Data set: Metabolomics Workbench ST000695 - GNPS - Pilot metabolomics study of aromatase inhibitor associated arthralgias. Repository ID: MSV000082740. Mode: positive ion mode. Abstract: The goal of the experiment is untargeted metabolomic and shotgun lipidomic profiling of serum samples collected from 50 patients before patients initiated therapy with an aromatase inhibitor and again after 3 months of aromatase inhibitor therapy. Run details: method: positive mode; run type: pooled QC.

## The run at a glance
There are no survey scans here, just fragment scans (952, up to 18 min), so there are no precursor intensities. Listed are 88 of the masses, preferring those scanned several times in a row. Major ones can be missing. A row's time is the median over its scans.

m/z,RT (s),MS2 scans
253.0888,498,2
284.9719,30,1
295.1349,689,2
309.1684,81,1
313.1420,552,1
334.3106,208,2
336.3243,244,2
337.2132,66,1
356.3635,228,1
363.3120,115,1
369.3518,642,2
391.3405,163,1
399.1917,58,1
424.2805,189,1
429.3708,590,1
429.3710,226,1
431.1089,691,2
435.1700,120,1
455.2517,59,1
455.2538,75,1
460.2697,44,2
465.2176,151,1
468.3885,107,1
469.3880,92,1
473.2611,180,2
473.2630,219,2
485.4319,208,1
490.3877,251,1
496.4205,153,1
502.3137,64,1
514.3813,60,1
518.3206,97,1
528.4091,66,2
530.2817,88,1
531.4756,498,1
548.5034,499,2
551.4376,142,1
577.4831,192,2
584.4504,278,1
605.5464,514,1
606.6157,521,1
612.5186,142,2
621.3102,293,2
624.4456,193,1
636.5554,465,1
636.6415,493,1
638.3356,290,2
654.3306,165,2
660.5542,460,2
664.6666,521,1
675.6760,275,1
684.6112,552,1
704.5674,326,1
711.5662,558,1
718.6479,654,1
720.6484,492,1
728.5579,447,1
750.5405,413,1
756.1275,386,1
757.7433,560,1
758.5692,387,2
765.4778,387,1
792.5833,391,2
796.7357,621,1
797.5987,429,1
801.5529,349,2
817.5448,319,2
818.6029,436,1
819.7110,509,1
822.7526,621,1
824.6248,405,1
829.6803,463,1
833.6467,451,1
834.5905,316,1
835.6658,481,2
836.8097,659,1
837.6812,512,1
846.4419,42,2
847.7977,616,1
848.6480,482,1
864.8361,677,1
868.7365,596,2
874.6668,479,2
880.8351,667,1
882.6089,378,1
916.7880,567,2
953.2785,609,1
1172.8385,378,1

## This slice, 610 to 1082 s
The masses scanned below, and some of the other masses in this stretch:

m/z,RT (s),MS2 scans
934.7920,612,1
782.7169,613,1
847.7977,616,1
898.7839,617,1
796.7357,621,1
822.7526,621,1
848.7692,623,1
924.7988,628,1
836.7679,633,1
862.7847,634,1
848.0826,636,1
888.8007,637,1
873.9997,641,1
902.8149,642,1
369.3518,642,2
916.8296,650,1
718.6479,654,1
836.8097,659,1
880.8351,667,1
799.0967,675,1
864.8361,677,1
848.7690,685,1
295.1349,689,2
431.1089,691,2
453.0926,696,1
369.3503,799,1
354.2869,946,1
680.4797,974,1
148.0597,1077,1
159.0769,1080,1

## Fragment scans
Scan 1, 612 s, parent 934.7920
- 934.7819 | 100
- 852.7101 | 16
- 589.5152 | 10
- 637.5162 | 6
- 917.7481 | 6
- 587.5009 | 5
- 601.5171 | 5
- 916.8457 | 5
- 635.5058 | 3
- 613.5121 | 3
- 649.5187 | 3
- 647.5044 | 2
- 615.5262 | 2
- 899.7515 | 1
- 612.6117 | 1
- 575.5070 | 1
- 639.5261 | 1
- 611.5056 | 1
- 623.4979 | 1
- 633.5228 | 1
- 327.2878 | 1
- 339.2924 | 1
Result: Ion formula C60H104NO6+; adduct and structure open. Likely class: Glycerolipids.
Fragment ions: 587.5009 = C38H67O4+ | 601.5171 = C39H69O4+ | 611.5056 = C40H67O4+ | 612.6117 = C42H78NO+ | 615.5262 = C39H69NO4+• | 635.5058 = C42H67O4+ | 637.5162 = C42H69O4+ | 647.5044 = C43H67O4+ | 649.5187 = C43H69O4+ | 852.7101 = C54H94NO6+ (C6H10 lost) | 899.7515 = C60H99O5+ (H2O + NH3 lost) | 934.7819 = C60H104NO6+ (precursor)

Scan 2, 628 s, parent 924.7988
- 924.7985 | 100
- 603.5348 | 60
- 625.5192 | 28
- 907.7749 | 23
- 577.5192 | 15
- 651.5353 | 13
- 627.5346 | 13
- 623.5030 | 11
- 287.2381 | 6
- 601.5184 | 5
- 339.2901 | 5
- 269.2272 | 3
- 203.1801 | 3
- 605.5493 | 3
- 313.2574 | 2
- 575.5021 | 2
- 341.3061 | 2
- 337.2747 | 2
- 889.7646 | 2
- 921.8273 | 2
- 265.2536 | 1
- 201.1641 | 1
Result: triacylglycerol; TG 56:6; C59H102O6; [M+NH4]+.
Fragment ions: 203.1801 = C15H23+ | 269.2272 = C20H29+ | 287.2381 = C20H31O+ | 339.2901 = C21H39O3+ | 575.5021 = C37H67O4+ | 577.5192 = C37H69O4+ | 601.5184 = C39H69O4+ | 603.5348 = C39H71O4+ | 605.5493 = C39H73O4+ | 623.5030 = C41H67O4+ | 625.5192 = C41H69O4+ | 627.5346 = C41H71O4+ | 651.5353 = C43H71O4+ | 907.7749 = C59H103O6+ (NH3 lost) | 924.7985 = C59H106NO6+ (precursor)

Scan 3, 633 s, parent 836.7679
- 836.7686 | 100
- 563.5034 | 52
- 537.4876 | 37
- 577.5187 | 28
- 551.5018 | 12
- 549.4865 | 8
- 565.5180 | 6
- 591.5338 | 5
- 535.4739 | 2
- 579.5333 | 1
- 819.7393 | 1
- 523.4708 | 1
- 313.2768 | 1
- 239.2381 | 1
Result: Lipid: TG 49:1 (C52H98O6, [M+NH4]+).
Fragment ions: 537.4876 = C34H65O4+ | 549.4865 = C35H65O4+ | 551.5018 = C35H67O4+ | 563.5034 = C36H67O4+ | 565.5180 = C36H69O4+ | 577.5187 = C37H69O4+ | 591.5338 = C38H71O4+ | 836.7686 = C52H102NO6+ (precursor)

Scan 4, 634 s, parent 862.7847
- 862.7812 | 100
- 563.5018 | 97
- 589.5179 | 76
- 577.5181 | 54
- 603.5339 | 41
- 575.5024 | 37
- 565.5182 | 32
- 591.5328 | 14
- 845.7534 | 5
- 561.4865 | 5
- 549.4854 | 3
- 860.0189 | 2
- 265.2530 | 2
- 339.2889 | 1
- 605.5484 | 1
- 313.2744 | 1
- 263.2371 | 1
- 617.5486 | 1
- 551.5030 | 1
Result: Lipid: TG 51:2 (C54H100O6, [M+NH4]+). Sum composition; the individual chains are not resolved.
Fragment ions: 561.4865 = C36H65O4+ | 563.5018 = C36H67O4+ | 565.5182 = C36H69O4+ | 575.5024 = C37H67O4+ | 577.5181 = C37H69O4+ | 589.5179 = C38H69O4+ | 591.5328 = C38H71O4+ | 603.5339 = C39H71O4+ | 862.7812 = C54H104NO6+ (precursor)

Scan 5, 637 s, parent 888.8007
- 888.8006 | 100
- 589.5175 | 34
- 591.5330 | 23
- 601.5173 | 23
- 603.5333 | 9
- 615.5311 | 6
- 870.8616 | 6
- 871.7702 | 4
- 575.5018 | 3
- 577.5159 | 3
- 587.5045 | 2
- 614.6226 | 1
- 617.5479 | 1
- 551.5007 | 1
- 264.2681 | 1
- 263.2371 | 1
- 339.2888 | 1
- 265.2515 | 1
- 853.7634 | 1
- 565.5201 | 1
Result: [M+NH4]+ of TG 53:3, C56H102O6 (rule-based lipid annotation).
Fragment ions: 575.5018 = C37H67O4+ | 587.5045 = C38H67O4+ | 589.5175 = C38H69O4+ | 591.5330 = C38H71O4+ | 601.5173 = C39H69O4+ | 603.5333 = C39H71O4+ | 888.8006 = C56H106NO6+ (precursor)

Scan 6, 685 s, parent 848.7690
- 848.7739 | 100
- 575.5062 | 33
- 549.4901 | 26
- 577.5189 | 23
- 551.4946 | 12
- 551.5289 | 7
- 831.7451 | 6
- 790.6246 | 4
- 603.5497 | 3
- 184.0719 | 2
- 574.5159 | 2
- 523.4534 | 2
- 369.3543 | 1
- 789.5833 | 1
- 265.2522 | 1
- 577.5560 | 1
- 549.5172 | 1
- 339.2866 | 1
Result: Ion formula C53H102NO6+; adduct and structure open. Likely class: Glycerolipids.
Fragment ions: 369.3543 = C27H45+ | 549.4901 = C35H65O4+ | 575.5062 = C37H67O4+ | 577.5189 = C37H69O4+ | 831.7451 = C53H99O6+ (NH3 lost) | 848.7739 = C53H102NO6+ (precursor)

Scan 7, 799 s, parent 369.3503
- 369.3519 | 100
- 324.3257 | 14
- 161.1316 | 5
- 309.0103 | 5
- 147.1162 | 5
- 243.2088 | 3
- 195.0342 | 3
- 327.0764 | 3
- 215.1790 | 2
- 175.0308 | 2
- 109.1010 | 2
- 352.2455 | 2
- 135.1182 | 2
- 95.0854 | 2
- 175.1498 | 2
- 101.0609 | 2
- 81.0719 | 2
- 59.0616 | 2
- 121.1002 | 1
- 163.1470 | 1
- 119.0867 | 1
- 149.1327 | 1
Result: Fragments with one fitting formula: 149.1327 C11H17+, 119.0867 C9H11+, 109.1010 C8H13+, 95.0854 C7H11+. No formula scored well. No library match.

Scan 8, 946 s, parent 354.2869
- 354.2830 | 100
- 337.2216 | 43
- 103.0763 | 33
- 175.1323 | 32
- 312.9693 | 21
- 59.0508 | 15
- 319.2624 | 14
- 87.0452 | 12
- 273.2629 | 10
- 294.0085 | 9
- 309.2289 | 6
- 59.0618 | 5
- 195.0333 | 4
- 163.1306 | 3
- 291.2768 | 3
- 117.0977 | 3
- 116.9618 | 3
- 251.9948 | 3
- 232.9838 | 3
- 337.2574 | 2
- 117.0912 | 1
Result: Mass differences fit C2H7N to 309.2289. Fragments with one fitting formula: 103.0763 C5H11O2+, 87.0452 C4H7O2+. No formula scored well. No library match.

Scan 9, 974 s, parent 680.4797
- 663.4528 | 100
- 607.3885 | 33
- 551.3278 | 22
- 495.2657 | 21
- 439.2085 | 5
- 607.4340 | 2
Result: Likely Tris(2,4-di-tert-butylphenyl)phosphate, CC(C)(C)c1ccc(OP(=O)(Oc2ccc(C(C)(C)C)cc2C(C)(C)C)Oc2ccc(C(C)(C)C)cc2C(C)(C)C)c(C(C)(C)C)c1 or a close isomer (C42H63O4P, [M+NH4]+). Likely class: Organic phosphoric acids and derivatives.
Fragment ions: 495.2657 = C30H40O4P+ | 551.3278 = C34H48O4P+ | 607.3885 = C38H56O4P+ (C4H11N lost) | 663.4528 = C42H64O4P+ (NH3 lost)
Ranked candidates for C42H63O4P [M+NH4]+: 36% Tris(2,4-di-tert-butylphenyl)phosphate, CC(C)(C)c1ccc(OP(=O)(Oc2ccc(C(C)(C)C)cc2C(C)(C)C)Oc2ccc(C(C)(C)C)cc2C(C)(C)C)c(C(C)(C)C)c1 | 4% tris(3,5-ditert-butylphenyl) phosphate, CC(C)(C)c1cc(OP(=O)(Oc2cc(C(C)(C)C)cc(C(C)(C)C)c2)Oc2cc(C(C)(C)C)cc(C(C)(C)C)c2)cc(C(C)(C)C)c1 | 60% other

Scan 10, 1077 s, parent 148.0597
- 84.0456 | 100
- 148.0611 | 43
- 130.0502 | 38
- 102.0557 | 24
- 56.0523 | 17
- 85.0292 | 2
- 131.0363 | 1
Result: Mass differences fit H2O to 130.0502, CH2O2 to 102.0557. Fragments with one fitting formula: 130.0502 C5H8NO3+, 102.0557 C4H8NO2+. No formula scored well. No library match.

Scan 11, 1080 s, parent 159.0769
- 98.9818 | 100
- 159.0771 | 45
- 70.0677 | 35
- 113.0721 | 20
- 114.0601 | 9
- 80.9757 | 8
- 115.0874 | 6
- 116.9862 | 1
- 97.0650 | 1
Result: Tentative composition C6H11N2O3+. This scan alone may not settle the call. Much of the strong signal is not assigned to this ion.

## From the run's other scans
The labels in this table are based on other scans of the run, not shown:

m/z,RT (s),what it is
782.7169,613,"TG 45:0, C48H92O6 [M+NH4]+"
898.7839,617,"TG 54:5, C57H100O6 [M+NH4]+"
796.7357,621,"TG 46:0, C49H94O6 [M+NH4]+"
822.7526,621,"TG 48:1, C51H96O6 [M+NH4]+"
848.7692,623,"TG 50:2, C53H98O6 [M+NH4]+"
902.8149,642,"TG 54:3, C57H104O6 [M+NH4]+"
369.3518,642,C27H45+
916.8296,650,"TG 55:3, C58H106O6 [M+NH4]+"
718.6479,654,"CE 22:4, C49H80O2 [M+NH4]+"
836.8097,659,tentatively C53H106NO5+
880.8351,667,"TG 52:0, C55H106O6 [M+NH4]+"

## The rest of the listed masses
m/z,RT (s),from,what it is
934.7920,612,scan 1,C60H104NO6+
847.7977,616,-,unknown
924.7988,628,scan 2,"TG 56:6, C59H102O6 [M+NH4]+"
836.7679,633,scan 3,"TG 49:1, C52H98O6 [M+NH4]+"
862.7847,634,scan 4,"TG 51:2, C54H100O6 [M+NH4]+"
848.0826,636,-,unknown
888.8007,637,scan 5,"TG 53:3, C56H102O6 [M+NH4]+"
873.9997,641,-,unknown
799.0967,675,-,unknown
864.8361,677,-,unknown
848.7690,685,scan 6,C53H102NO6+
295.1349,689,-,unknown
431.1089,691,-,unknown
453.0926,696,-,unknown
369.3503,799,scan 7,unknown
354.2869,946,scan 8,unknown
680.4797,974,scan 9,"likely Tris(2,4-di-tert-butylphenyl)phosphate or an isomer, C42H63O4P [M+NH4]+, usually a lab contaminant"
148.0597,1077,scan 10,unknown
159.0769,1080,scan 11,tentatively C6H11N2O3+ (the spectrum may be mixed)